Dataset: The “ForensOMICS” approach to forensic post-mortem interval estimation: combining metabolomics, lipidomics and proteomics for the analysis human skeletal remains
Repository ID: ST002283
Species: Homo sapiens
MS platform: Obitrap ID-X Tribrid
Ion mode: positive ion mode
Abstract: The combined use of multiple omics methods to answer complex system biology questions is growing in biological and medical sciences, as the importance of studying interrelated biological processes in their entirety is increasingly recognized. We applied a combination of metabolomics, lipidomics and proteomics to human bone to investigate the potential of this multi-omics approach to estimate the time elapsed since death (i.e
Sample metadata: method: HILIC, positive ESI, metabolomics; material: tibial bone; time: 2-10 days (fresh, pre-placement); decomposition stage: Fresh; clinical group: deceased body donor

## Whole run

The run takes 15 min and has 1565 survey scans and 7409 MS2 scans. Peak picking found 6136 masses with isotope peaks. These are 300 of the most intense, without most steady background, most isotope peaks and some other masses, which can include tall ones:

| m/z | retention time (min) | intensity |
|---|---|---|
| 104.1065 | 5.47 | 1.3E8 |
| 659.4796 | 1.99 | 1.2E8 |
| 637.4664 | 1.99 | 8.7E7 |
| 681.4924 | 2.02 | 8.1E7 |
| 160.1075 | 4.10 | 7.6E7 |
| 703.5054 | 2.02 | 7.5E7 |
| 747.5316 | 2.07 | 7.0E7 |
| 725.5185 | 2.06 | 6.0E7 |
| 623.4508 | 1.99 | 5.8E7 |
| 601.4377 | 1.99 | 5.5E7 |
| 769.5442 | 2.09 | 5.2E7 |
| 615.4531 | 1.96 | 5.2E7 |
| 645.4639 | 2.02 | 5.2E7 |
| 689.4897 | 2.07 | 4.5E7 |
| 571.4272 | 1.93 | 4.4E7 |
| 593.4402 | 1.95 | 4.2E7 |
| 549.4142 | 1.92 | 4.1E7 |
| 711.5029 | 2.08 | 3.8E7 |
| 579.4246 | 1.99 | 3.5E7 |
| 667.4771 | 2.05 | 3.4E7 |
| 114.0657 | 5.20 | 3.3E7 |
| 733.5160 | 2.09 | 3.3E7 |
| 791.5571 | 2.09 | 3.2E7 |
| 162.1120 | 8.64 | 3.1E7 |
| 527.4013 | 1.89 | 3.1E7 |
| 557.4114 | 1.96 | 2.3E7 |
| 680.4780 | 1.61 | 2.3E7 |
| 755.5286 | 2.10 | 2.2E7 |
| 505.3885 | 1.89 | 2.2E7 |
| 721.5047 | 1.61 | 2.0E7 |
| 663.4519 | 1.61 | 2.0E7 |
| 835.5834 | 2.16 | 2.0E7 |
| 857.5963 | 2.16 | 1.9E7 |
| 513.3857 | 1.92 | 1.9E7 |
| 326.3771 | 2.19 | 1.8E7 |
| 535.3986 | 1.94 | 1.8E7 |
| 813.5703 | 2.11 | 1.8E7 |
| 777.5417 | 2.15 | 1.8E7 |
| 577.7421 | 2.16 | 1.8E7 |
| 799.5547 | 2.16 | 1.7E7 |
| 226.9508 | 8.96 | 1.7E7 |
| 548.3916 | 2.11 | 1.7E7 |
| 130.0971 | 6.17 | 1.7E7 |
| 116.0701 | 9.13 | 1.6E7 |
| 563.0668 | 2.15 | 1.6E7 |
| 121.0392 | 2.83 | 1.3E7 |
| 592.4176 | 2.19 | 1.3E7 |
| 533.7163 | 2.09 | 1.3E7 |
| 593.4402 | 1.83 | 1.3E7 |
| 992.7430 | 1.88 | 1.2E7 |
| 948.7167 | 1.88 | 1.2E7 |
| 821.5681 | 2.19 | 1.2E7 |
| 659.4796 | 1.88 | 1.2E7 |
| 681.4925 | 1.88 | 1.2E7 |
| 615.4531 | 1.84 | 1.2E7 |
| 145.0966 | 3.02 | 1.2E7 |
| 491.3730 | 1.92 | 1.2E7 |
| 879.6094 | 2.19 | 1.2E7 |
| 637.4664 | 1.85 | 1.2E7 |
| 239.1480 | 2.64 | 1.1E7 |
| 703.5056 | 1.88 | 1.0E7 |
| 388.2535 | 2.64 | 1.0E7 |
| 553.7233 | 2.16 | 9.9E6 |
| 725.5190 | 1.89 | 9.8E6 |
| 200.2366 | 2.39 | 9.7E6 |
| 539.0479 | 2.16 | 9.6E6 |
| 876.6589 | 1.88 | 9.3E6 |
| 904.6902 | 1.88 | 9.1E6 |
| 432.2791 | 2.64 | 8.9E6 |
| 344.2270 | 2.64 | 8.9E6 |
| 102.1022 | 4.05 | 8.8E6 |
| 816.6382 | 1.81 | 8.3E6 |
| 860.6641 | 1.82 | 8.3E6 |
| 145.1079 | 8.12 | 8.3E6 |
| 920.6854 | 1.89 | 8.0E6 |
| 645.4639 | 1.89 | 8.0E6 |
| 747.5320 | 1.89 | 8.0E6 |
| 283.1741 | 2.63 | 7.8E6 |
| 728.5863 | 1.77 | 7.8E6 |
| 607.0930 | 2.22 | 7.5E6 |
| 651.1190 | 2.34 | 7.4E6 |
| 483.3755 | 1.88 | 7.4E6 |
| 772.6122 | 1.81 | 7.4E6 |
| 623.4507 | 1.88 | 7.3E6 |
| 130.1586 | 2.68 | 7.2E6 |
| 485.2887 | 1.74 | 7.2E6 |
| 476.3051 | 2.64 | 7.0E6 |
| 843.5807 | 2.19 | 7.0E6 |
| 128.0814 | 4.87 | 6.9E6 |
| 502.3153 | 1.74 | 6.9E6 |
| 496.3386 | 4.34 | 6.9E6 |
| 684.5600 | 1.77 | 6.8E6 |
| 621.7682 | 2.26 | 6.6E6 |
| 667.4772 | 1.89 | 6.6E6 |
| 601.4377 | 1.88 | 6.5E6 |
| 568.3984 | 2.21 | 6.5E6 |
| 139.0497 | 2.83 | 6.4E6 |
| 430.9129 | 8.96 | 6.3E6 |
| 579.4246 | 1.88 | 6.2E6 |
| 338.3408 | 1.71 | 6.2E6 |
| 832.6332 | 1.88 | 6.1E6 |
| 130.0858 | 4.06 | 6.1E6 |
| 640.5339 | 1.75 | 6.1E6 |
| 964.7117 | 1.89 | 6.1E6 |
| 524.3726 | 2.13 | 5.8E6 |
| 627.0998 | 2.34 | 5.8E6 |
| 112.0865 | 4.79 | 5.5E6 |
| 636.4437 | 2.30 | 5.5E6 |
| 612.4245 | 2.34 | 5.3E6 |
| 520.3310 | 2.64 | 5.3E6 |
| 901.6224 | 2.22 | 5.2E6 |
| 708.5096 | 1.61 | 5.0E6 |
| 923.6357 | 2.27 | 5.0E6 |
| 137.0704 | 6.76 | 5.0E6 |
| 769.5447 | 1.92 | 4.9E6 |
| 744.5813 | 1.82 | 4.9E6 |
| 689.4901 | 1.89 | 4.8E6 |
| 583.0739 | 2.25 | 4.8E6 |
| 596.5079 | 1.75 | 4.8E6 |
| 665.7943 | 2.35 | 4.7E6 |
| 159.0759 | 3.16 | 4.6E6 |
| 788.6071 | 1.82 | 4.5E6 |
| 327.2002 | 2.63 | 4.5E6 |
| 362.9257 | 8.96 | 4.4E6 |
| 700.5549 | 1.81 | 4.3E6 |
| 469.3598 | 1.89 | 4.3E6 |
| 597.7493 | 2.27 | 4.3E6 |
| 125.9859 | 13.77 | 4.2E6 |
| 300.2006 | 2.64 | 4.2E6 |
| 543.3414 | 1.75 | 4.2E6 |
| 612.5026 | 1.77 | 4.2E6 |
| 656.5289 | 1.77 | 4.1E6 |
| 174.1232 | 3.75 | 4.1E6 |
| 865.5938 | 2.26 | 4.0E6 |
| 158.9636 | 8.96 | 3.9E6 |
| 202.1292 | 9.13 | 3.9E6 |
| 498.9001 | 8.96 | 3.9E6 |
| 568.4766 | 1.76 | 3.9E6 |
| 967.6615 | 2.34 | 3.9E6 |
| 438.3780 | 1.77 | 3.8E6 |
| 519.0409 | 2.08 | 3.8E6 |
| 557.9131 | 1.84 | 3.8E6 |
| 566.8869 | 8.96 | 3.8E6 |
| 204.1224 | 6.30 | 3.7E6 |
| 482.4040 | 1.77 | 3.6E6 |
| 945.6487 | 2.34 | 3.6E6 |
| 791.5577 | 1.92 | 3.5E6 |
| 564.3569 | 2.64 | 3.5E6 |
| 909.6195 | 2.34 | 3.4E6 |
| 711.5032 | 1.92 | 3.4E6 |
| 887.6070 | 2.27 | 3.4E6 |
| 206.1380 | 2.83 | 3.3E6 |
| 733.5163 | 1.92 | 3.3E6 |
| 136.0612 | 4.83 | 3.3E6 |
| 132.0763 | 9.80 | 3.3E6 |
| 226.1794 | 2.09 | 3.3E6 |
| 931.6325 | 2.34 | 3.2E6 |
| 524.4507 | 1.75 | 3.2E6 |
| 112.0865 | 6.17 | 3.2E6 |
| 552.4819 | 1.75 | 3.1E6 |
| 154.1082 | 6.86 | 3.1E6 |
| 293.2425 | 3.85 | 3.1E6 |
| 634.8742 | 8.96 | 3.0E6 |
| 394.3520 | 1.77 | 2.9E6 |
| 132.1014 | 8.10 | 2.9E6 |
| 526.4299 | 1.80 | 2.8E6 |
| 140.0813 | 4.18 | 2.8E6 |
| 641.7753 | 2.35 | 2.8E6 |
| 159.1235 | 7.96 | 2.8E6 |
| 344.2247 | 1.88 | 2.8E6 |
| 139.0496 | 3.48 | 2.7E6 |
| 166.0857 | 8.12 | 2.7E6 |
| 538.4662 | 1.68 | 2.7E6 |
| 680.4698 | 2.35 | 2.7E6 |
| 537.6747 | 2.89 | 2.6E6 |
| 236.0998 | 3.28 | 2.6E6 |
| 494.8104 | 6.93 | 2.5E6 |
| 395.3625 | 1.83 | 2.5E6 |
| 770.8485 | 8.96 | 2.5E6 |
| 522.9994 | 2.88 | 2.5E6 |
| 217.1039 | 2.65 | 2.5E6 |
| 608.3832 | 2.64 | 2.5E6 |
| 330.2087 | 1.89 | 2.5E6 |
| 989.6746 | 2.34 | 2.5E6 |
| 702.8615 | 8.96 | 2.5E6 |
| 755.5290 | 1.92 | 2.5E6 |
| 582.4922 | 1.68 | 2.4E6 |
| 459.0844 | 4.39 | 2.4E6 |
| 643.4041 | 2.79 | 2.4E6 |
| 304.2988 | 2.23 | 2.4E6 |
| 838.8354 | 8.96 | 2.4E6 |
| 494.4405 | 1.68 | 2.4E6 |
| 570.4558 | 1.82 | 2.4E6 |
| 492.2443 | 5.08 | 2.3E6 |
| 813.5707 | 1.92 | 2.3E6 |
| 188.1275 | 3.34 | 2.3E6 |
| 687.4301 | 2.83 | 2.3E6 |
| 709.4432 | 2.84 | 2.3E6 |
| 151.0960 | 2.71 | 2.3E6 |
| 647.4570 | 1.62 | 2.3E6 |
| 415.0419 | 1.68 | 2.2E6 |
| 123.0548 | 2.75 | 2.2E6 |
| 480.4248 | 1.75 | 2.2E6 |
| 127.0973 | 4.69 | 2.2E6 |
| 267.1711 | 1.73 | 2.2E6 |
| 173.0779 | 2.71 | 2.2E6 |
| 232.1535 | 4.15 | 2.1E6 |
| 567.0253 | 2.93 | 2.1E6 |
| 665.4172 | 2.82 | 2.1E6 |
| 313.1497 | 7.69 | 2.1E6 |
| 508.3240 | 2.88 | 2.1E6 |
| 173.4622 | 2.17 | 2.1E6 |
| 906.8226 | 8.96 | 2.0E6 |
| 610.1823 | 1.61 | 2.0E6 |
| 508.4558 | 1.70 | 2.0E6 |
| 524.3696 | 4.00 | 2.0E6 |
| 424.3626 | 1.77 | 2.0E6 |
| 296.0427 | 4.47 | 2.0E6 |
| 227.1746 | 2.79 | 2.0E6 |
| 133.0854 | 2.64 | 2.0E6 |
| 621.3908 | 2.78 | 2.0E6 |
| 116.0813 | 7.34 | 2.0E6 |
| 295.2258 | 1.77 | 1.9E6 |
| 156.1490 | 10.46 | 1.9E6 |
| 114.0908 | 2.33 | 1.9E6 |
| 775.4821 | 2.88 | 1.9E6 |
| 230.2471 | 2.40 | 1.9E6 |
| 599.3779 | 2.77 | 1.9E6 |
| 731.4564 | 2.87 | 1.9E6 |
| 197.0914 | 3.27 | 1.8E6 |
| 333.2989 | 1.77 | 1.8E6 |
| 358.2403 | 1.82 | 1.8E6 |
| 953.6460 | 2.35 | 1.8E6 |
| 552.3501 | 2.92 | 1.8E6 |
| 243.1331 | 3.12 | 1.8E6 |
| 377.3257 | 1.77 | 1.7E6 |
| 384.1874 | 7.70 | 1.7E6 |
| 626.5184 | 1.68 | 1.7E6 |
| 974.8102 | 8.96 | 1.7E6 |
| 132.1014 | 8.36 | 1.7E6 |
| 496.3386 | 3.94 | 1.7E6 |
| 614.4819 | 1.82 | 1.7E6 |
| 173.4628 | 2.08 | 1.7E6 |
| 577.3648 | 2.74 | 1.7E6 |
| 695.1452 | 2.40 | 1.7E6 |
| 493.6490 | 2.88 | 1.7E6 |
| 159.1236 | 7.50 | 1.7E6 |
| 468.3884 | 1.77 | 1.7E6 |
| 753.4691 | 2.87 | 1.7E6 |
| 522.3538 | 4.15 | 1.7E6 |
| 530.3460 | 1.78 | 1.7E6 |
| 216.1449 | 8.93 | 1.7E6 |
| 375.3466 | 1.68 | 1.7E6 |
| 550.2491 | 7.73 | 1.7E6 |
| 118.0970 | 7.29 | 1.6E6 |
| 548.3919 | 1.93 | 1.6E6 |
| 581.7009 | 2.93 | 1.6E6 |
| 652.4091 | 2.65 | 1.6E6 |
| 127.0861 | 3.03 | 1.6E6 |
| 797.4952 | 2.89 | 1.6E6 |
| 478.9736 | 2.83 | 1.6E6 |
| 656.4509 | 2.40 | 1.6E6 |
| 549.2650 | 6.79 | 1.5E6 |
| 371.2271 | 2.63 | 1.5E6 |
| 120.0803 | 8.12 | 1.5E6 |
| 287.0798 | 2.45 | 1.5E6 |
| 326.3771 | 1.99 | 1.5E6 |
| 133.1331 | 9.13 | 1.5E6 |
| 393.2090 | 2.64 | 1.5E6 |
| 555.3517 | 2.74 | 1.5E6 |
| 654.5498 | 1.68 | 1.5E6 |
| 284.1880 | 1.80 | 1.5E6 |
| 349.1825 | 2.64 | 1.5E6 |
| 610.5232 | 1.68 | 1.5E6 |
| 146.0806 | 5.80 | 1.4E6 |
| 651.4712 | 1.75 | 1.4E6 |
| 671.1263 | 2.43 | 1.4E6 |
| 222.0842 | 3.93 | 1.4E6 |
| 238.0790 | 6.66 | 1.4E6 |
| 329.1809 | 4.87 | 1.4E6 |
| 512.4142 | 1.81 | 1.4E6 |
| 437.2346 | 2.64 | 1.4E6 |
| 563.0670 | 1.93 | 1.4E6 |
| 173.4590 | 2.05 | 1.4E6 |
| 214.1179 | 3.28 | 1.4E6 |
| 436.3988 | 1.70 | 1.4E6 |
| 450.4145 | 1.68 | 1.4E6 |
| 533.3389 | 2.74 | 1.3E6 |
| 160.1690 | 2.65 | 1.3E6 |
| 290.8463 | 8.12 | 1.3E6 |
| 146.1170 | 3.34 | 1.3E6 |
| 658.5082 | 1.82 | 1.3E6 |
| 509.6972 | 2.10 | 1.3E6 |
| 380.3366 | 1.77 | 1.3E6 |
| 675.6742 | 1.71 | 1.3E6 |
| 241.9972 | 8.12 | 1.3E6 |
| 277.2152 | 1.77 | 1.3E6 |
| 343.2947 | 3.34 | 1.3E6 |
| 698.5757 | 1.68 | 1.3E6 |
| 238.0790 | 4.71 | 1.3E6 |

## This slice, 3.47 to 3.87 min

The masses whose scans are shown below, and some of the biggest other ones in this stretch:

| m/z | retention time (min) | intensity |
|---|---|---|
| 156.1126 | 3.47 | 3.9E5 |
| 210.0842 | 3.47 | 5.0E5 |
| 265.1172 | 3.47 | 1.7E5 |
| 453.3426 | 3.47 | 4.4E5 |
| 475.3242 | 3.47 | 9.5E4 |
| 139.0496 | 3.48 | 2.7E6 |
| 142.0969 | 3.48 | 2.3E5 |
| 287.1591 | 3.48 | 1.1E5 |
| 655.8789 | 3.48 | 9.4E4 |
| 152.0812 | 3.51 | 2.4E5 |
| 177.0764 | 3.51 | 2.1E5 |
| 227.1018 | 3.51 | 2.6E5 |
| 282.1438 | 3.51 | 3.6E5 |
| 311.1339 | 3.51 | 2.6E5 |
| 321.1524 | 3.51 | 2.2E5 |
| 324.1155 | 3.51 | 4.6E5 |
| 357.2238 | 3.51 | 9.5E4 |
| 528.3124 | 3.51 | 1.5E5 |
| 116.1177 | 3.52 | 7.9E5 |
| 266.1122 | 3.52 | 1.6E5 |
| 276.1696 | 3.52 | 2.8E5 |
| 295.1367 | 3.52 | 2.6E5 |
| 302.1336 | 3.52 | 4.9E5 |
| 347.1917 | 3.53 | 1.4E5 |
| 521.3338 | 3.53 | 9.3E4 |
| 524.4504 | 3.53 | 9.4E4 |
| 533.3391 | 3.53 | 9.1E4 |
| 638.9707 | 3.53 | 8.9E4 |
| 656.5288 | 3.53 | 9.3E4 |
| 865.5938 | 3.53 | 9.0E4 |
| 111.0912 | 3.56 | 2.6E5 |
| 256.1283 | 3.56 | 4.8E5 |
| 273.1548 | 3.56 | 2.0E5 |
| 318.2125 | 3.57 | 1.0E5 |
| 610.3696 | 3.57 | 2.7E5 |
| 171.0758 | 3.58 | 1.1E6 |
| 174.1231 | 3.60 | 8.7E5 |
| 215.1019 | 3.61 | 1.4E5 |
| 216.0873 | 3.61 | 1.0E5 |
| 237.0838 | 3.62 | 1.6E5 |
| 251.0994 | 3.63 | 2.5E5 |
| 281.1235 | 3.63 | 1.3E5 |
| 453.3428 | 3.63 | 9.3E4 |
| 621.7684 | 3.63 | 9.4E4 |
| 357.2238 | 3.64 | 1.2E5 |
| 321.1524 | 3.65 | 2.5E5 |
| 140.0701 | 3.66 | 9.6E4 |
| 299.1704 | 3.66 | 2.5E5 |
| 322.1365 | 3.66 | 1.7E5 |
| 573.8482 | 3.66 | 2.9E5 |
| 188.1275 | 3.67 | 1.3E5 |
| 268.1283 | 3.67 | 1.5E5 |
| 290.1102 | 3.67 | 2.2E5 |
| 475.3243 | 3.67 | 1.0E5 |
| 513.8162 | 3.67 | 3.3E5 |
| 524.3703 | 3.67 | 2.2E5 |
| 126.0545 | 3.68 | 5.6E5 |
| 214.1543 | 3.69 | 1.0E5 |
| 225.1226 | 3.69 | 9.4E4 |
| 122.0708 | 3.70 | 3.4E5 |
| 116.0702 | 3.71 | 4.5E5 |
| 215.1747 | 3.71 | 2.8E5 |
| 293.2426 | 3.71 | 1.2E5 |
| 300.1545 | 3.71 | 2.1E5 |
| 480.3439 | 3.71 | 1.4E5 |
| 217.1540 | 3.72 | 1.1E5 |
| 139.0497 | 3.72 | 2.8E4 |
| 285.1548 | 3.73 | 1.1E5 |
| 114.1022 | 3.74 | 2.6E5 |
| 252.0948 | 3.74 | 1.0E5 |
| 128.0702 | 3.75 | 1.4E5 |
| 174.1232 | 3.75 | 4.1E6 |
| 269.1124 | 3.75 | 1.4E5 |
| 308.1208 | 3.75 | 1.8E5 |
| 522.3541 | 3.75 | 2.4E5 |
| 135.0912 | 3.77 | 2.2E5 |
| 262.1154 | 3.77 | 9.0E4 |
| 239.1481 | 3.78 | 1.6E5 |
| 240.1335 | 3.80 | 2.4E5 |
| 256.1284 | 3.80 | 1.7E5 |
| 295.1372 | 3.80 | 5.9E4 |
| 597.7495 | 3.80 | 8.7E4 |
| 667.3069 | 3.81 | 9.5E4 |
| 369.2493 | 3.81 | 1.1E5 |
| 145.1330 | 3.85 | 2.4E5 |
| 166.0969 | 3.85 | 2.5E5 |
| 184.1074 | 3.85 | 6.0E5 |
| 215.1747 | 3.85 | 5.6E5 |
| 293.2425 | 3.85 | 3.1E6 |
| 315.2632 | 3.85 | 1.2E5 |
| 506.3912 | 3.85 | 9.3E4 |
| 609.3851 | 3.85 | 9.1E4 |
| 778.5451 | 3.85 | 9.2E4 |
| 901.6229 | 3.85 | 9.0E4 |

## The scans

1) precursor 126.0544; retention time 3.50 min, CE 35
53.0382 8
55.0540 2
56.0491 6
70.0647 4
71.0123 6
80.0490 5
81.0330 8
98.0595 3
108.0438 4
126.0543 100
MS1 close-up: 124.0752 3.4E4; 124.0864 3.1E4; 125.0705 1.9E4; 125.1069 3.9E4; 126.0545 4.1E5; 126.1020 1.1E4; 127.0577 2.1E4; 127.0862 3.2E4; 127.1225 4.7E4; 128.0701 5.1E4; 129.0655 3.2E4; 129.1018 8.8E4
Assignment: The ion is C6H8NO2+. Confidence 1.00.
Annotated peaks:
- 126.0543: C6H8NO2+ precursor
- 108.0438: C6H6NO+
- 98.0595: C5H8NO+
- 81.0330: C5H5O+
- 80.0490: C5H6N+
- 71.0123: C3H3O2+
- 70.0647: C4H8N+
- 56.0491: C3H6N+
- 55.0540: C4H7+
- 53.0382: C4H5+

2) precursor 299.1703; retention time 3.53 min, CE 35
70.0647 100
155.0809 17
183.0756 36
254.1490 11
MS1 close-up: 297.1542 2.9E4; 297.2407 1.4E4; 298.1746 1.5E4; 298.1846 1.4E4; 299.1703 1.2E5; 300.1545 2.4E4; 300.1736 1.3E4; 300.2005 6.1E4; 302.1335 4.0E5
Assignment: The ion is C13H23N4O4+. Confidence 0.98.
Annotated peaks:
- 254.1490: C12H20N3O3+
- 183.0756: C8H11N2O3+
- 155.0809: C7H11N2O2+
- 70.0647: C4H8N+

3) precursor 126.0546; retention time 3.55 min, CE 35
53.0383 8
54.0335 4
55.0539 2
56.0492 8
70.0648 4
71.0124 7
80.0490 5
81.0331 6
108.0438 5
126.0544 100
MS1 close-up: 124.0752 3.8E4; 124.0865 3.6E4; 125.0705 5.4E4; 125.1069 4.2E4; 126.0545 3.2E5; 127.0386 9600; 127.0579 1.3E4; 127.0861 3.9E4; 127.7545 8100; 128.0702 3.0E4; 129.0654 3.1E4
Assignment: The ion is C6H8NO2+. Confidence 1.00.
Annotated peaks:
- 126.0544: C6H8NO2+ precursor
- 108.0438: C6H6NO+
- 81.0331: C5H5O+
- 80.0490: C5H6N+
- 71.0124: C3H3O2+
- 70.0648: C4H8N+
- 56.0492: C3H6N+
- 55.0539: C4H7+
- 54.0335: C3H4N+
- 53.0383: C4H5+

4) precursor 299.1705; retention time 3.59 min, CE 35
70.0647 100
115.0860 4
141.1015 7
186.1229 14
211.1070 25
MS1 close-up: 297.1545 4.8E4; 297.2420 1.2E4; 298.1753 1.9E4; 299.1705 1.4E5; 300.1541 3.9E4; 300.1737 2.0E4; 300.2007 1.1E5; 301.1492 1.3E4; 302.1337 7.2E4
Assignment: Ion C13H23N4O4+, likely [M+H]+ of C13H22N4O4; structure open. Confidence 0.99.
Chance of each structure for C13H22N4O4 [M+H]+:
- 0.30 CC(=O)NC(C)C(=O)N1CCCC1C(=O)NC(C)C(N)=O
- 0.06 CC(=O)NC(C)C(=O)NC(C)C(=O)N1CCCC1C(N)=O (in silico)
- 0.64 something else
Annotated peaks:
- 211.1070: C10H15N2O3+
- 186.1229: C8H16N3O2+
- 141.1015: C7H13N2O+
- 115.0860: C5H11N2O+
- 70.0647: C4H8N+

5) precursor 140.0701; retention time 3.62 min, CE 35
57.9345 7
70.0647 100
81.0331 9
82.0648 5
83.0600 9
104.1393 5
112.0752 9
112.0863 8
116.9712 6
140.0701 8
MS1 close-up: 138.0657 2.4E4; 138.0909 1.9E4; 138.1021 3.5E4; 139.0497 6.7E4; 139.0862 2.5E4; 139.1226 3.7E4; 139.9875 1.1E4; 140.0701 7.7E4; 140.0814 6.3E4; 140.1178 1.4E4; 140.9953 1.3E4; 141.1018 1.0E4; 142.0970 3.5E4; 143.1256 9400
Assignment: The ion is C7H10NO2+. Confidence 1.00.
Annotated peaks:
- 140.0701: C7H10NO2+ precursor
- 112.0752: C6H10NO+
- 82.0648: C5H8N+
- 81.0331: C5H5O+
- 70.0647: C4H8N+

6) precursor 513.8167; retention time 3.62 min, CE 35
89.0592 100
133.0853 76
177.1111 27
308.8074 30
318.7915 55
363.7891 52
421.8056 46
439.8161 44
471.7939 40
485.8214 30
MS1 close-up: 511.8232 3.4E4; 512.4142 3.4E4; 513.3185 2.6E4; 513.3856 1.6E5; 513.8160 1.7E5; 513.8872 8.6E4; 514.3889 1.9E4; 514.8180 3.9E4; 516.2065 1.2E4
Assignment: Likely inorganic or metal-containing ion. Confidence 0.80. The spectrum may be mixed.

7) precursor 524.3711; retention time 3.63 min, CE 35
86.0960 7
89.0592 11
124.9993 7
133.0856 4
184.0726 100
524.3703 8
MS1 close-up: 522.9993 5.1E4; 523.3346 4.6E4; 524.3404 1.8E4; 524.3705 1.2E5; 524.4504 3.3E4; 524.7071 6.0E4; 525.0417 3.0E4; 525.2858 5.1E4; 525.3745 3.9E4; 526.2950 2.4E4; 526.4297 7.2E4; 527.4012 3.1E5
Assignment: The ion is C26H55NO7P+. Confidence 1.00.
Annotated peaks:
- 524.3703: C26H55NO7P+ precursor
- 184.0726: C5H15NO4P+
- 124.9993: C2H6O4P+
- 86.0960: C5H12N+

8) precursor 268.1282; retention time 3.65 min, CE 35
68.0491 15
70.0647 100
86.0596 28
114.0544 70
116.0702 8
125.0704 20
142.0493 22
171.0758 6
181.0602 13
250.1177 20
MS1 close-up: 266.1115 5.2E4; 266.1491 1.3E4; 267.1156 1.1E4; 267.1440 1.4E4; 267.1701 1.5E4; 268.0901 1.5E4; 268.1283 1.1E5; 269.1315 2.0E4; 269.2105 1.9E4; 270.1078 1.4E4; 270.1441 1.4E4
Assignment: Ion C12H18N3O4+, likely [M+H]+ of C12H17N3O4; structure open. Confidence 0.95.
Annotated peaks:
- 250.1177: C12H16N3O3+
- 181.0602: C8H9N2O3+
- 171.0758: C7H11N2O3+
- 142.0493: C6H8NO3+
- 125.0704: C6H9N2O+
- 116.0702: C5H10NO2+
- 114.0544: C5H8NO2+
- 86.0596: C4H8NO+
- 70.0647: C4H8N+
- 68.0491: C4H6N+

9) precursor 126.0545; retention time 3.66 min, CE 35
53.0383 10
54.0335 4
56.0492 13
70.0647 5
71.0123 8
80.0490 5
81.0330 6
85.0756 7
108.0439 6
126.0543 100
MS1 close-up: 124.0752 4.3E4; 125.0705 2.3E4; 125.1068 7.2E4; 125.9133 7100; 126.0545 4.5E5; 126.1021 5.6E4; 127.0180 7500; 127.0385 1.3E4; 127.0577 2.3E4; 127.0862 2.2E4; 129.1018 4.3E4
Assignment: The ion is C6H8NO2+. Possibly formed in the source. Confidence 1.00.
Annotated peaks:
- 126.0543: C6H8NO2+ precursor
- 108.0439: C6H6NO+
- 81.0330: C5H5O+
- 80.0490: C5H6N+
- 71.0123: C3H3O2+
- 70.0647: C4H8N+
- 56.0492: C3H6N+
- 54.0335: C3H4N+
- 53.0383: C4H5+

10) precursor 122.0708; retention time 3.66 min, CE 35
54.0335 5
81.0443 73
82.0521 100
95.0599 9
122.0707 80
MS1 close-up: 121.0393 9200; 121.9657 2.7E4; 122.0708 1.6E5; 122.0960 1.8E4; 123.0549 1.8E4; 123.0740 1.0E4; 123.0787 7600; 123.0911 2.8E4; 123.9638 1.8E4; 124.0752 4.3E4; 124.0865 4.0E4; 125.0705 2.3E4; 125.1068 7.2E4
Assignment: The ion is C6H8N3+. Confidence 1.00.
Annotated peaks:
- 122.0707: C6H8N3+ precursor
- 95.0599: C5H7N2+
- 81.0443: C4H5N2+
- 54.0335: C3H4N+

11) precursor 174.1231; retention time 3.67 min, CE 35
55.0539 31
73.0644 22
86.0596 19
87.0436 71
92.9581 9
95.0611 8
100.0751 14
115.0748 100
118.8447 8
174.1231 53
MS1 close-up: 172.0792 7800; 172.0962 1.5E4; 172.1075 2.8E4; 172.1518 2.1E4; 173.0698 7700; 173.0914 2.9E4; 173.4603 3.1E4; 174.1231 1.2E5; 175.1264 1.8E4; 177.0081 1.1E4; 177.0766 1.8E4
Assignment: Ion C7H16N3O2+, likely [M+H]+ of C7H15N3O2; structure open. Confidence 0.90.
Annotated peaks:
- 174.1231: C7H16N3O2+ precursor
- 115.0748: C6H11O2+
- 100.0751: C5H10NO+
- 87.0436: C4H7O2+
- 86.0596: C4H8NO+
- 73.0644: C4H9O+
- 55.0539: C4H7+

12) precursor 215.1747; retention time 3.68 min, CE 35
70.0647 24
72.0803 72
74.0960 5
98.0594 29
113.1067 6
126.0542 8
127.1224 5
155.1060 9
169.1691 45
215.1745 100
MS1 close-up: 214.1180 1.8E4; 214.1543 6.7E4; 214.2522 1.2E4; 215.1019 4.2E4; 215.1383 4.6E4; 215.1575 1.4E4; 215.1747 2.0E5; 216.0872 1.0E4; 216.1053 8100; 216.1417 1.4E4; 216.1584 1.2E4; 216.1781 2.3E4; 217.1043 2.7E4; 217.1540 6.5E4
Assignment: Ion C11H23N2O2+, likely [M+H]+ of C11H22N2O2; structure open. Confidence 0.88. Class: Carboxylic acids and derivatives.
Chance of each structure for C11H22N2O2 [M+H]+:
- 0.19 4-methyl-2-(piperidin-1-ylamino)pentanoic acid, CC(C)CC(NN1CCCCC1)C(=O)O
- 0.04 CC(C)CC(C=O)NC(=O)C(N)C(C)C
- 0.03 3-methyl-2-[(1-methylpiperidin-4-yl)amino]butanoic acid, CC(C)C(NC1CCN(C)CC1)C(=O)O
- 0.74 something else
Annotated peaks:
- 215.1745: C11H23N2O2+ precursor
- 169.1691: C10H21N2+
- 155.1060: C9H15O2+
- 127.1224: C7H15N2+
- 113.1067: C6H13N2+
- 98.0594: C5H8NO+
- 74.0960: C4H12N+
- 72.0803: C4H10N+
- 70.0647: C4H8N+

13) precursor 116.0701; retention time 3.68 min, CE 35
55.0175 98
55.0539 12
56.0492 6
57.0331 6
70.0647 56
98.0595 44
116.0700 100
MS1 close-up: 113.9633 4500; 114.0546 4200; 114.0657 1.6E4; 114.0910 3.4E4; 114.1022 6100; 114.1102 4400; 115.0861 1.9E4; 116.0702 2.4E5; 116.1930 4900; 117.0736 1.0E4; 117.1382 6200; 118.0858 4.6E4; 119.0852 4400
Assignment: The ion is C5H10NO2+. Confidence 1.00.
Annotated peaks:
- 116.0700: C5H10NO2+ precursor
- 98.0595: C5H8NO+
- 70.0647: C4H8N+
- 57.0331: C3H5O+
- 56.0492: C3H6N+
- 55.0539: C4H7+
- 55.0175: C3H3O+

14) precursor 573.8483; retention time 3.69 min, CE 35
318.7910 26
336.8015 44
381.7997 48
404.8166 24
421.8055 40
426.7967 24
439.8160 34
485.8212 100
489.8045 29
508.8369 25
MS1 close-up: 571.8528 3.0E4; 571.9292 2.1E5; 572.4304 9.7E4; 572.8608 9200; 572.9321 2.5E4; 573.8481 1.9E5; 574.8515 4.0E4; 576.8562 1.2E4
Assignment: Likely inorganic or metal-containing ion. Confidence 0.80.

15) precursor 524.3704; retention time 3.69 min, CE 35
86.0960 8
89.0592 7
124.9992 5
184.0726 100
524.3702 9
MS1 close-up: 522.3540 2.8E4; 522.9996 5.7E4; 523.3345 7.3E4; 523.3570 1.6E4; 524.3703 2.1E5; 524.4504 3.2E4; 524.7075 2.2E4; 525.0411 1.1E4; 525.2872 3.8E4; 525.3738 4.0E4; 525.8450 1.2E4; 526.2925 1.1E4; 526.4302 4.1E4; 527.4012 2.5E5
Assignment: The ion is C26H55NO7P+. Confidence 1.00.
Annotated peaks:
- 524.3702: C26H55NO7P+ precursor
- 184.0726: C5H15NO4P+
- 124.9992: C2H6O4P+
- 86.0960: C5H12N+

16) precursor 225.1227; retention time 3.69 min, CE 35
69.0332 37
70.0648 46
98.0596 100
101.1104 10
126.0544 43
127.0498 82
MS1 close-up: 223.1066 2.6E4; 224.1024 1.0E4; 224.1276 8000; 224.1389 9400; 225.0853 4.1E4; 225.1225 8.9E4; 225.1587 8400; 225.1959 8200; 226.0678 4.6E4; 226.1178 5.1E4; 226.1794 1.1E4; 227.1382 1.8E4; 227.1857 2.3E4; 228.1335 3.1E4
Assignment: Ion C11H17N2O3+, likely [M+H]+ of C11H16N2O3; structure open. Confidence 0.82.
Chance of each structure for C11H16N2O3 [M+H]+:
- 0.13 1-[2-(2-oxopyrrolidin-1-yl)acetyl]piperidin-4-one, O=C1CCN(C(=O)CN2CCCC2=O)CC1
- 0.87 something else
Annotated peaks:
- 127.0498: C5H7N2O2+
- 126.0544: C6H8NO2+
- 98.0596: C5H8NO+
- 70.0648: C4H8N+
- 69.0332: C4H5O+

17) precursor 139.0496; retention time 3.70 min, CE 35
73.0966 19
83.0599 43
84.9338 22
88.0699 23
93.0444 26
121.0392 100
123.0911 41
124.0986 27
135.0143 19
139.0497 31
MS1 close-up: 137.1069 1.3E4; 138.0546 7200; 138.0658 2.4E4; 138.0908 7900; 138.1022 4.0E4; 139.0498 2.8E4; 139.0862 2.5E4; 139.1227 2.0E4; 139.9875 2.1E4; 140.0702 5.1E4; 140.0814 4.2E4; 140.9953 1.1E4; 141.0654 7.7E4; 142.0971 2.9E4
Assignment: Ion C6H7N2O2+, likely [M+H]+ of C6H6N2O2; structure open. The spectrum may be mixed.

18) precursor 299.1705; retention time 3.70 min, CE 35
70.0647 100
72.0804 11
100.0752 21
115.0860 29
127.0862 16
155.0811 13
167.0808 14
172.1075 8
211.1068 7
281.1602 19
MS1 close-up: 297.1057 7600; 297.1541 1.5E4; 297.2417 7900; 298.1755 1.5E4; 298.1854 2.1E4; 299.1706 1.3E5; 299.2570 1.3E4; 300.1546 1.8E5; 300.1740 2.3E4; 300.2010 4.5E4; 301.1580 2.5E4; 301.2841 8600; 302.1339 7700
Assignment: Ion C13H23N4O4+, likely [M+H]+ of C13H22N4O4; structure open. Confidence 0.96.
Chance of each structure for C13H22N4O4 [M+H]+:
- 0.13 CC(C)C(NC=O)C(=O)NCC(=O)N1CCCC1C(N)=O (in silico)
- 0.87 something else
Annotated peaks:
- 281.1602: C13H21N4O3+
- 211.1068: C10H15N2O3+
- 172.1075: C7H14N3O2+
- 167.0808: C8H11N2O2+
- 155.0811: C7H11N2O2+
- 127.0862: C6H11N2O+
- 115.0860: C5H11N2O+
- 100.0752: C5H10NO+
- 72.0804: C4H10N+
- 70.0647: C4H8N+

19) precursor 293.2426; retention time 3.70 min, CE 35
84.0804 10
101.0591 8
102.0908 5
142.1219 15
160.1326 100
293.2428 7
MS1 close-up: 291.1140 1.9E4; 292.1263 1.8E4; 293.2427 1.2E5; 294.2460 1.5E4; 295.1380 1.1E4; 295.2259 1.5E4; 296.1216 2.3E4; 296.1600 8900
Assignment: Edetol, CC(O)CN(CCN(CC(C)O)CC(C)O)CC(C)O; C14H32N2O4, [M+H]+. No standard was run. Confidence 0.93. Class: Organonitrogen compounds.
Chance of each structure for C14H32N2O4 [M+H]+:
- 0.93 Edetol, CC(O)CN(CCN(CC(C)O)CC(C)O)CC(C)O
- 0.07 something else
Annotated peaks:
- 293.2428: C14H33N2O4+ precursor
- 160.1326: C8H18NO2+ (*CCN(CC(C)O)CC(C)O)
- 142.1219: C8H16NO+
- 102.0908: C5H12NO+
- 101.0591: C5H9O2+
- 84.0804: C5H10N+

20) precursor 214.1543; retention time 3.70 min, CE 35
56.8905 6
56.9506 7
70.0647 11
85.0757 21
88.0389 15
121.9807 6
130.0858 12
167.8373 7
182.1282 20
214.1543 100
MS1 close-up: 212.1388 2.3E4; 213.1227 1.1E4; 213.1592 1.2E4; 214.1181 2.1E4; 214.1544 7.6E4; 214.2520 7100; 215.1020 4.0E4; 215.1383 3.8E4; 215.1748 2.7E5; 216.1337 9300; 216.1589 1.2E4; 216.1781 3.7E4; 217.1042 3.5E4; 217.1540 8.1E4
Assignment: Best ion formula, uncertain: C10H20N3O2+. Confidence 0.73.
Annotated peaks:
- 214.1543: C10H20N3O2+ precursor
- 182.1282: C9H16N3O+
- 130.0858: C6H12NO2+
- 88.0389: C3H6NO2+
- 85.0757: C4H9N2+
- 70.0647: C4H8N+

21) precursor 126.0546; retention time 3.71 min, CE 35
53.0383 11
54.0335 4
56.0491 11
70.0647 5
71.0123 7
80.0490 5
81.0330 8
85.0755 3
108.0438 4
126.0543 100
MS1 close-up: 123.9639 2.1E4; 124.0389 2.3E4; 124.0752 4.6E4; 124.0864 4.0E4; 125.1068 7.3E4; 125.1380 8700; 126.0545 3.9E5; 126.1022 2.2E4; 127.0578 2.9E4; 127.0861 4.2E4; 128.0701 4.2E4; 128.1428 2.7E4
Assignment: The ion is C6H8NO2+. Possibly formed in the source. Confidence 1.00.
Annotated peaks:
- 126.0543: C6H8NO2+ precursor
- 108.0438: C6H6NO+
- 81.0330: C5H5O+
- 80.0490: C5H6N+
- 71.0123: C3H3O2+
- 70.0647: C4H8N+
- 56.0491: C3H6N+
- 54.0335: C3H4N+
- 53.0383: C4H5+

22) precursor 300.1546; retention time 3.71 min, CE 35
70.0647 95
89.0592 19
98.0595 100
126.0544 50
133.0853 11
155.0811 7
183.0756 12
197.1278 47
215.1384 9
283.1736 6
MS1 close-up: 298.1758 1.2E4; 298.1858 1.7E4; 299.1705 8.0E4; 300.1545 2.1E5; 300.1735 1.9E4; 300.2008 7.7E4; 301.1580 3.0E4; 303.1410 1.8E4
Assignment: Ion C13H22N3O5+, likely [M+H]+ of C13H21N3O5; structure open. Confidence 0.93. Class: Carboxylic acids and derivatives.
Chance of each structure for C13H21N3O5 [M+H]+:
- 0.14 CC(C)C(NC(=O)C1CCCN1C=O)C(=O)NCC(=O)O (in silico)
- 0.07 CC(C)C(NC(=O)CNC(=O)C1CCCN1C=O)C(=O)O (in silico)
- 0.79 something else
Annotated peaks:
- 215.1384: C10H19N2O3+
- 197.1278: C10H17N2O2+
- 183.0756: C8H11N2O3+
- 155.0811: C7H11N2O2+
- 133.0853: C6H13O3+
- 126.0544: C6H8NO2+
- 98.0595: C5H8NO+
- 89.0592: C4H9O2+
- 70.0647: C4H8N+

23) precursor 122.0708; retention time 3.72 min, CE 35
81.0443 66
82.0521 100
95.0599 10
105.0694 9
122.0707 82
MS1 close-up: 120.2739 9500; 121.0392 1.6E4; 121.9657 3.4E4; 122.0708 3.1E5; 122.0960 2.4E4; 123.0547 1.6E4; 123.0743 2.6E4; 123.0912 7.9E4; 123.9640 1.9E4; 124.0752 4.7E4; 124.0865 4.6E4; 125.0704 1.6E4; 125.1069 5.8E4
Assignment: The ion is C6H8N3+. Confidence 1.00.
Annotated peaks:
- 122.0707: C6H8N3+ precursor
- 95.0599: C5H7N2+
- 81.0443: C4H5N2+

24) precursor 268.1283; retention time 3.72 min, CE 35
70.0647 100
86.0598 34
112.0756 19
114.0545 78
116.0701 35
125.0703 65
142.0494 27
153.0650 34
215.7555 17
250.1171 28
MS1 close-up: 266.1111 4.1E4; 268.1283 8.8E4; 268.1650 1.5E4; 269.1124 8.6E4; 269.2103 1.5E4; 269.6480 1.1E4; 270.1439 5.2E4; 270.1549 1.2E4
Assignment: Ion C12H18N3O4+, likely [M+H]+ of C12H17N3O4; structure open. Confidence 0.91.
Annotated peaks:
- 250.1171: C12H16N3O3+
- 153.0650: C7H9N2O2+
- 142.0494: C6H8NO3+
- 125.0703: C6H9N2O+
- 116.0701: C5H10NO2+
- 114.0545: C5H8NO2+
- 112.0756: C6H10NO+
- 86.0598: C4H8NO+
- 70.0647: C4H8N+

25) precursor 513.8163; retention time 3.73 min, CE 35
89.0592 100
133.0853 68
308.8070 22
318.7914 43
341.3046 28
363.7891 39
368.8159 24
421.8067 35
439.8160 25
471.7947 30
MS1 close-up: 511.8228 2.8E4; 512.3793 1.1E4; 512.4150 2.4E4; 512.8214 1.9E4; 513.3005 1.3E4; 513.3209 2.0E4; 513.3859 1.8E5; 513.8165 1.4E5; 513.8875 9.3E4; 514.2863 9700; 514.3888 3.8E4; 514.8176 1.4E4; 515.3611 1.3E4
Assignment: Likely inorganic or metal-containing ion. Confidence 0.80. The spectrum may be mixed.

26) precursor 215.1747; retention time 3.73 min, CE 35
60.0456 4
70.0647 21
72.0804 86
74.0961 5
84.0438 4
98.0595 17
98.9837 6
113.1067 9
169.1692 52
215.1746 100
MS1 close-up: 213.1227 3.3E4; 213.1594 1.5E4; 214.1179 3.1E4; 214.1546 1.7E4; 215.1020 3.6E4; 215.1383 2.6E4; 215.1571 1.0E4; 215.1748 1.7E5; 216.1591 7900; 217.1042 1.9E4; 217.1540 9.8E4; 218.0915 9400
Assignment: Ion C11H23N2O2+, likely [M+H]+ of C11H22N2O2; structure open. Confidence 0.88.
Chance of each structure for C11H22N2O2 [M+H]+:
- 0.19 4-methyl-2-(piperidin-1-ylamino)pentanoic acid, CC(C)CC(NN1CCCCC1)C(=O)O
- 0.04 CC(C)CC(C=O)NC(=O)C(N)C(C)C
- 0.03 3-methyl-2-[(1-methylpiperidin-4-yl)amino]butanoic acid, CC(C)C(NC1CCN(C)CC1)C(=O)O
- 0.74 something else
Annotated peaks:
- 215.1746: C11H23N2O2+ precursor
- 169.1692: C10H21N2+
- 113.1067: C6H13N2+
- 98.0595: C5H8NO+
- 84.0438: C4H6NO+
- 74.0961: C4H12N+
- 72.0804: C4H10N+
- 70.0647: C4H8N+

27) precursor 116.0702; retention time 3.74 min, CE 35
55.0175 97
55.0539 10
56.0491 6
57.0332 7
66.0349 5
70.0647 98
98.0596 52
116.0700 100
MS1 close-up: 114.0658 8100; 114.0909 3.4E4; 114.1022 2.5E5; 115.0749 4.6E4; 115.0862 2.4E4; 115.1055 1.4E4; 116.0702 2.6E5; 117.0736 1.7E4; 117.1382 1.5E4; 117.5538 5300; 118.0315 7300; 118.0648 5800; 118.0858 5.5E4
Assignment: The ion is C5H10NO2+. Confidence 1.00.
Annotated peaks:
- 116.0700: C5H10NO2+ precursor
- 98.0596: C5H8NO+
- 70.0647: C4H8N+
- 57.0332: C3H5O+
- 56.0491: C3H6N+
- 55.0539: C4H7+
- 55.0175: C3H3O+

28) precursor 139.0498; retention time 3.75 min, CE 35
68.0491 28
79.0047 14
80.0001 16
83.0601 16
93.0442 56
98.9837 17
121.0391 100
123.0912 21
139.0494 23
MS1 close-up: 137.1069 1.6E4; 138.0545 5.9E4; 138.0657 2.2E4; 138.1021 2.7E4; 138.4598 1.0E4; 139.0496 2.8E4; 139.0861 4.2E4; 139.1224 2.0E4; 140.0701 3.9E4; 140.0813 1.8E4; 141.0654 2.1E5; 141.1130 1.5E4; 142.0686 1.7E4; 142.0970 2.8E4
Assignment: Ion C6H7N2O2+, likely [M+H]+ of C6H6N2O2; structure open. Confidence 0.97.
Chance of each structure for C6H6N2O2 [M+H]+:
- 0.23 Urocanic acid, O=C(O)C=Cc1cnc[nH]1
- 0.08 2-aminonicotinic acid, Nc1ncccc1C(=O)O
- 0.69 something else
Annotated peaks:
- 139.0494: C6H7N2O2+ precursor
- 121.0391: C6H5N2O+
- 93.0442: C5H5N2+
- 83.0601: C4H7N2+
- 80.0001: C3N2O+•
- 79.0047: C4HNO+•
- 68.0491: C4H6N+

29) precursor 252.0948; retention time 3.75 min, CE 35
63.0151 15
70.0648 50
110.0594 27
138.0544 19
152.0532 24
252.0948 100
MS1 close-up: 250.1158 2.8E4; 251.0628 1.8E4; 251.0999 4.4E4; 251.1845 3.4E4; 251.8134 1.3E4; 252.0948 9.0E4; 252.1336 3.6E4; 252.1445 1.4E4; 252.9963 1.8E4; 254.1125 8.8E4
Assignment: The ion is C9H15N3NaO4+. This ion alone may not settle the call. Confidence 0.97.
Annotated peaks:
- 252.0948: C9H15N3NaO4+ precursor
- 138.0544: C7H8NO2+
- 110.0594: C6H8NO+
- 70.0648: C4H8N+

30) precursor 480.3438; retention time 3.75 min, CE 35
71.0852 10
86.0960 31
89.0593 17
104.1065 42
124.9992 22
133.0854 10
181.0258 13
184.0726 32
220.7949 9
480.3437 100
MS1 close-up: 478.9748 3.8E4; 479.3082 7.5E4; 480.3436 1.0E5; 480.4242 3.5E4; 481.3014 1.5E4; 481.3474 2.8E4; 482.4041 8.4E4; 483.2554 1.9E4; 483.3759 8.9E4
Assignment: Ion C24H51NO6P+, likely [M+H]+ of C24H50NO6P; structure open. This scan alone may not settle the call. Confidence 0.71.
Annotated peaks:
- 480.3437: C24H51NO6P+ precursor
- 184.0726: C5H15NO4P+
- 181.0258: C5H10O5P+
- 124.9992: C2H6O4P+
- 104.1065: C5H14NO+
- 86.0960: C5H12N+
- 71.0852: C5H11+

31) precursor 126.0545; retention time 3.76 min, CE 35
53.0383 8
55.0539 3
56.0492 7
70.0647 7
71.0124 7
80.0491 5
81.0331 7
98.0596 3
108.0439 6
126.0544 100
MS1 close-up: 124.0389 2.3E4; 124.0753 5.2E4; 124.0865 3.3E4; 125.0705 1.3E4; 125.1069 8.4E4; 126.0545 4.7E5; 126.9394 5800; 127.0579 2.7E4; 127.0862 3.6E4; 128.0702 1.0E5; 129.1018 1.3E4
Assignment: The ion is C6H8NO2+. Possibly formed in the source. Confidence 1.00.
Annotated peaks:
- 126.0544: C6H8NO2+ precursor
- 108.0439: C6H6NO+
- 98.0596: C5H8NO+
- 81.0331: C5H5O+
- 80.0491: C5H6N+
- 71.0124: C3H3O2+
- 70.0647: C4H8N+
- 56.0492: C3H6N+
- 55.0539: C4H7+
- 53.0383: C4H5+

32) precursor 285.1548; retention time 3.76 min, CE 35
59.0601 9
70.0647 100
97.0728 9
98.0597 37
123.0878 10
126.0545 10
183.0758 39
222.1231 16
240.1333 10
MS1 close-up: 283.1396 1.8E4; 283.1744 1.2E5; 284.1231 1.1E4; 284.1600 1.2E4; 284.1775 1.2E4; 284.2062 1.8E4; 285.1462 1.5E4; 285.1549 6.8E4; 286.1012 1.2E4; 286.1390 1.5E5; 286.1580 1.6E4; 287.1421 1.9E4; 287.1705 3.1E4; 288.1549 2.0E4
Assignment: Ion C12H21N4O4+, likely [M+H]+ of C12H20N4O4; structure open. Confidence 0.90.
Annotated peaks:
- 240.1333: C11H18N3O3+
- 222.1231: C11H16N3O2+
- 183.0758: C8H11N2O3+
- 126.0545: C6H8NO2+
- 98.0597: C5H8NO+
- 70.0647: C4H8N+
- 59.0601: C2H7N2+

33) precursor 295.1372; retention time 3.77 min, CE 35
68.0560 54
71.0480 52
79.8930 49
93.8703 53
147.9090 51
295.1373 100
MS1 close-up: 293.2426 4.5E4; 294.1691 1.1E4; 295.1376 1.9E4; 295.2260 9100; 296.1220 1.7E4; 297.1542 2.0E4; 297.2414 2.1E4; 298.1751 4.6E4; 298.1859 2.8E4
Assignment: Best ion formula, uncertain: C11H20N4NaO4+. This ion alone may not settle the call. Much of the strong signal is not assigned to this ion.

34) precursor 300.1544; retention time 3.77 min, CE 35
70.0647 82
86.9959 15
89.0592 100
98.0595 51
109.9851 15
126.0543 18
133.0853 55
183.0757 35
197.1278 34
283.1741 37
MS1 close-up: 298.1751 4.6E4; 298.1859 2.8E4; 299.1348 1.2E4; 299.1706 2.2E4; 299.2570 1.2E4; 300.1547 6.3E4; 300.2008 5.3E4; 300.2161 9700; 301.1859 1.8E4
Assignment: Ion C13H22N3O5+, likely [M+H]+ of C13H21N3O5; structure open. Confidence 0.90. Class: Carboxylic acids and derivatives.
Chance of each structure for C13H21N3O5 [M+H]+:
- 0.14 CC(C)C(NC(=O)C1CCCN1C=O)C(=O)NCC(=O)O (in silico)
- 0.07 CC(C)C(NC(=O)CNC(=O)C1CCCN1C=O)C(=O)O (in silico)
- 0.79 something else
Annotated peaks:
- 197.1278: C10H17N2O2+
- 183.0757: C8H11N2O3+
- 133.0853: C6H13O3+
- 126.0543: C6H8NO2+
- 98.0595: C5H8NO+
- 89.0592: C4H9O2+
- 70.0647: C4H8N+

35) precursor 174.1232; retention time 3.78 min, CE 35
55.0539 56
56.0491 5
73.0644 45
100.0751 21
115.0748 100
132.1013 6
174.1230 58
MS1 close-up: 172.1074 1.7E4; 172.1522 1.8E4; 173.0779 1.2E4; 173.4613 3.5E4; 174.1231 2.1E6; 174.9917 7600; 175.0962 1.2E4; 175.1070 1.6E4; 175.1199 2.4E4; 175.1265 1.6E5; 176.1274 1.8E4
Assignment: Ion C7H16N3O2+, likely [M+H]+ of C7H15N3O2; structure open. Confidence 0.99.
Annotated peaks:
- 174.1230: C7H16N3O2+ precursor
- 132.1013: C6H14NO2+
- 115.0748: C6H11O2+
- 100.0751: C5H10NO+
- 73.0644: C4H9O+
- 56.0491: C3H6N+
- 55.0539: C4H7+

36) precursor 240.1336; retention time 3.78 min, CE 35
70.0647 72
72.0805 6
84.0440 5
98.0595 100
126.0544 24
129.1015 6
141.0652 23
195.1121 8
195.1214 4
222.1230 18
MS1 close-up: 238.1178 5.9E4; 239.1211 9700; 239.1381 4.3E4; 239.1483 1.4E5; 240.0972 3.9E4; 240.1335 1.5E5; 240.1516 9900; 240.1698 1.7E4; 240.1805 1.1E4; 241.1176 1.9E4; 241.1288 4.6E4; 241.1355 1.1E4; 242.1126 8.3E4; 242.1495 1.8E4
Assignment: Ion C11H18N3O3+, likely [M+H]+ of C11H17N3O3; structure open. Confidence 0.95.
Chance of each structure for C11H17N3O3 [M+H]+:
- 0.36 NC(=O)C1CCCN1C(=O)C1CCCN1C=O
- 0.03 O=CN1CCCC1C(=O)NC(=O)C1CCCN1 (in silico)
- 0.61 something else
Annotated peaks:
- 222.1230: C11H16N3O2+
- 195.1121: C10H15N2O2+
- 141.0652: C6H9N2O2+
- 129.1015: C6H13N2O+
- 126.0544: C6H8NO2+
- 98.0595: C5H8NO+
- 84.0440: C4H6NO+
- 72.0805: C4H10N+
- 70.0647: C4H8N+

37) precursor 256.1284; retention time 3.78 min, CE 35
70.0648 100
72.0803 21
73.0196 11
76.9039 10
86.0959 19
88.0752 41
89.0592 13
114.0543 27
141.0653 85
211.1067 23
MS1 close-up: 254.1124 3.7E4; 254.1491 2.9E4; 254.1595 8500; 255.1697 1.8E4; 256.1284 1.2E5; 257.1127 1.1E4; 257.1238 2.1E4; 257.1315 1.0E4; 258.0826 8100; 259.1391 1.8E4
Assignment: Ion C11H18N3O4+, likely [M+H]+ of C11H17N3O4; structure open. Confidence 0.89.
Annotated peaks:
- 211.1067: C10H15N2O3+
- 141.0653: C6H9N2O2+
- 114.0543: C5H8NO2+
- 89.0592: C4H9O2+
- 88.0752: C4H10NO+
- 86.0959: C5H12N+
- 72.0803: C4H10N+
- 70.0648: C4H8N+

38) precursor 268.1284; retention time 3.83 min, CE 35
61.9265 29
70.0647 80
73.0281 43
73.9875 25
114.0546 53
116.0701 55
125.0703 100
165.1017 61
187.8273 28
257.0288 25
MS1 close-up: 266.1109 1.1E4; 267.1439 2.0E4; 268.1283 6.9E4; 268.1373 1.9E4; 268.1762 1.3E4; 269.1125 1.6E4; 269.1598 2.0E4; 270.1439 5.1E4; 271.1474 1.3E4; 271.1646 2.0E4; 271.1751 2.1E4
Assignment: Ion C12H18N3O4+, likely [M+H]+ of C12H17N3O4; structure open. Confidence 0.79.
Annotated peaks:
- 165.1017: C9H13N2O+
- 125.0703: C6H9N2O+
- 116.0701: C5H10NO2+
- 114.0546: C5H8NO2+
- 73.9875: CNO3+
- 73.0281: C3H5O2+
- 70.0647: C4H8N+

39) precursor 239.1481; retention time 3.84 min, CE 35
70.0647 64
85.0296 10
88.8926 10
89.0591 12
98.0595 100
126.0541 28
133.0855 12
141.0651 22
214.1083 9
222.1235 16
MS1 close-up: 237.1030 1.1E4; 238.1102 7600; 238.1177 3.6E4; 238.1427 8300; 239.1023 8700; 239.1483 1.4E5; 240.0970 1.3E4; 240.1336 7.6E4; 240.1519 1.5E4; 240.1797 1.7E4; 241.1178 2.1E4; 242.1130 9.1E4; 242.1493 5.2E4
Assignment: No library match. Formula: undetermined.

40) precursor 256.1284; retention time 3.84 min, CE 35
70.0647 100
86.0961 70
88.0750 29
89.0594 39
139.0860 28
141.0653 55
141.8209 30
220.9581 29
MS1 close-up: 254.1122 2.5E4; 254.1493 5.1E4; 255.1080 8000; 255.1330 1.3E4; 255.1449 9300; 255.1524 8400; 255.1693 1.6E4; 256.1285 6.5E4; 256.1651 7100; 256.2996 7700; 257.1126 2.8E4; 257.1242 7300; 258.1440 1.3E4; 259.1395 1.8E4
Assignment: Ion C11H18N3O4+, likely [M+H]+ of C11H17N3O4; structure open. Confidence 0.86.
Annotated peaks:
- 141.0653: C6H9N2O2+
- 139.0860: C7H11N2O+
- 89.0594: C4H9O2+
- 88.0750: C4H10NO+
- 86.0961: C5H12N+
- 70.0647: C4H8N+

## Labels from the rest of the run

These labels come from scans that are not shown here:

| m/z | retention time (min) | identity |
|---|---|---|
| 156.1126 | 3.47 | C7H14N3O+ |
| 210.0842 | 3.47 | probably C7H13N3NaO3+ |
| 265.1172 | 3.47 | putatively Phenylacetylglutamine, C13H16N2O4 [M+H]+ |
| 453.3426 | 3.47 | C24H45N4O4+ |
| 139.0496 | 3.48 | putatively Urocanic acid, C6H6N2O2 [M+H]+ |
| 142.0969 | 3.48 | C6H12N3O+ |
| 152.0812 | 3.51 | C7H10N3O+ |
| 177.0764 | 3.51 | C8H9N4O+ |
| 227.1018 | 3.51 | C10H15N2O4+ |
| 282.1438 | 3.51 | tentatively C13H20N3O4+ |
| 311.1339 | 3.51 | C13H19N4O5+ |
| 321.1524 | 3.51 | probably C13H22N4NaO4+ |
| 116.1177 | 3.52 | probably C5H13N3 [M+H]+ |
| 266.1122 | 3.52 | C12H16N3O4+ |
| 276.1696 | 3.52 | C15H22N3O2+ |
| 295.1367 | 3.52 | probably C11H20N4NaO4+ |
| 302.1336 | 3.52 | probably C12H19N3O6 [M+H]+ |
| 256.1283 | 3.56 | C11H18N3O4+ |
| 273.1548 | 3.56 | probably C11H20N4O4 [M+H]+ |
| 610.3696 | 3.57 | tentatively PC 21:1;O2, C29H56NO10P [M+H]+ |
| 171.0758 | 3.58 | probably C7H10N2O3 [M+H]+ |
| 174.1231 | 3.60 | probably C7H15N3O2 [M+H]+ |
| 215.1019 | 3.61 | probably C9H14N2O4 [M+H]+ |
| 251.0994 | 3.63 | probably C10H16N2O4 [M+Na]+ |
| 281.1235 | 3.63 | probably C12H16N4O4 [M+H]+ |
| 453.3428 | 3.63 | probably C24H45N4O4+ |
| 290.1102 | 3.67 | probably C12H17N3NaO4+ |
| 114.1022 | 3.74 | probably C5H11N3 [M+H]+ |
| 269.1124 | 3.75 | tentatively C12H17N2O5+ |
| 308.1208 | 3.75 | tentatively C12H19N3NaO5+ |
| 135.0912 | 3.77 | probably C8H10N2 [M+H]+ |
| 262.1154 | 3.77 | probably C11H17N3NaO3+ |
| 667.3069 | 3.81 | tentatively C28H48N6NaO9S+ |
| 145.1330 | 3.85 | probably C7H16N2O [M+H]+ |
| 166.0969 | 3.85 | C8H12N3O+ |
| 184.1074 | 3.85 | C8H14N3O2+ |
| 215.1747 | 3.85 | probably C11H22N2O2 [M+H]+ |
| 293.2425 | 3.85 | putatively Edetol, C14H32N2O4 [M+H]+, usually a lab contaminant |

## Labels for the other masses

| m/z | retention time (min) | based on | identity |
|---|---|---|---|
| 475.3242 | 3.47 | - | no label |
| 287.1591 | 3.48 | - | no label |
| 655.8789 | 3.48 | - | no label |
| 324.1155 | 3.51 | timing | probably [M+Na]+ of the molecule that gives 302.1336 (C12H19N3O6) |
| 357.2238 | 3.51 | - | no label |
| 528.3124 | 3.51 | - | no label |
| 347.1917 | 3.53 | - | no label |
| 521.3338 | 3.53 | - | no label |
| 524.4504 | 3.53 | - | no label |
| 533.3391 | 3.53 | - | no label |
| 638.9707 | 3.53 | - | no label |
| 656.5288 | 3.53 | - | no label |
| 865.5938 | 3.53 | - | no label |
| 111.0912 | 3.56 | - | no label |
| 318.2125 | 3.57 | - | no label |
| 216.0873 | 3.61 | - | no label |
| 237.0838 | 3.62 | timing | probably [M+Na]+ of the molecule that gives 215.1019 (C9H14N2O4) |
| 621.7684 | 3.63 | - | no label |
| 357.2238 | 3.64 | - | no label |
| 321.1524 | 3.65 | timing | probably [M+Na]+ of the molecule that gives 299.1704 (C13H22N4O4) |
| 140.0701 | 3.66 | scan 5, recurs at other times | C7H10NO2+ (perhaps background, or a peak's tail) |
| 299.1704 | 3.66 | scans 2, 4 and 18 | probably C13H22N4O4 [M+H]+ |
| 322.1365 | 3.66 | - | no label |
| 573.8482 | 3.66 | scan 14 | probably an inorganic or metal-containing ion |
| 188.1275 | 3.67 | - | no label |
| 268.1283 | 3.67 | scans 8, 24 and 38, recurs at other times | probably C12H17N3O4 [M+H]+ (perhaps background, or a peak's tail) |
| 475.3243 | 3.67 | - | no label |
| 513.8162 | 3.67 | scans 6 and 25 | probably an inorganic or metal-containing ion |
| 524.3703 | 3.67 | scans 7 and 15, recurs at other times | C26H55NO7P+ (perhaps background, or a peak's tail) |
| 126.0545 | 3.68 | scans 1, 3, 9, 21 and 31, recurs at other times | C6H8NO2+ (perhaps background, or a peak's tail) |
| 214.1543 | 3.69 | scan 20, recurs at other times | tentatively C10H20N3O2+ (perhaps background, or a peak's tail) |
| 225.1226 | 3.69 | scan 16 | probably C11H16N2O3 [M+H]+ |
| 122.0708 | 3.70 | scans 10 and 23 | C6H8N3+ |
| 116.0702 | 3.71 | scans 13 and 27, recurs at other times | C5H10NO2+ (perhaps background, or a peak's tail) |
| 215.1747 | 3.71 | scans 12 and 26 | probably C11H22N2O2 [M+H]+ |
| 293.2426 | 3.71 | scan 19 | Edetol, C14H32N2O4 [M+H]+, usually a lab contaminant |
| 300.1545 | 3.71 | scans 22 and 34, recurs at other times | probably C13H21N3O5 [M+H]+ (perhaps background, or a peak's tail) |
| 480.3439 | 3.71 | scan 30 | probably C24H50NO6P [M+H]+ |
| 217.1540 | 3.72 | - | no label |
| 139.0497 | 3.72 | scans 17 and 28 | probably C6H6N2O2 [M+H]+ (the spectrum may be mixed) |
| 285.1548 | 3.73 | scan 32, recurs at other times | probably C12H20N4O4 [M+H]+ (perhaps background, or a peak's tail) |
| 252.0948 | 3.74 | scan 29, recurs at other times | probably C9H15N3NaO4+ (perhaps background, or a peak's tail) |
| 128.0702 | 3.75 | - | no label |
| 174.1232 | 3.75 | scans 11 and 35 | probably C7H15N3O2 [M+H]+ |
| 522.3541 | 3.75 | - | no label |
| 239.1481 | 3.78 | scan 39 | no label |
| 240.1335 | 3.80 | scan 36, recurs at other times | probably C11H17N3O3 [M+H]+ (perhaps background, or a peak's tail) |
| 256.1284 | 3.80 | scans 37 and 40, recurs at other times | probably C11H17N3O4 [M+H]+ (perhaps background, or a peak's tail) |
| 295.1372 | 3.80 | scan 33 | tentatively C11H20N4NaO4+ (the spectrum may be mixed) |
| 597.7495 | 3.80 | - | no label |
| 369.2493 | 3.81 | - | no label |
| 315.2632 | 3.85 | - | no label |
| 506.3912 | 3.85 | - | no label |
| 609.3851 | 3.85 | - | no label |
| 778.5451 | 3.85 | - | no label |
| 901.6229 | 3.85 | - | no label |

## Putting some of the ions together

- At 3.52 min, 2 masses probably come from one molecule, C12H19N3O6: 302.1336 [M+H]+ and 324.1155 [M+Na]+.
- At 3.61 min, 2 masses probably come from one molecule, C9H14N2O4: 215.1019 [M+H]+ and 237.0838 [M+Na]+.
- At 3.66 min, 2 masses probably come from one molecule, C13H22N4O4: 299.1704 [M+H]+ and 321.1524 [M+Na]+.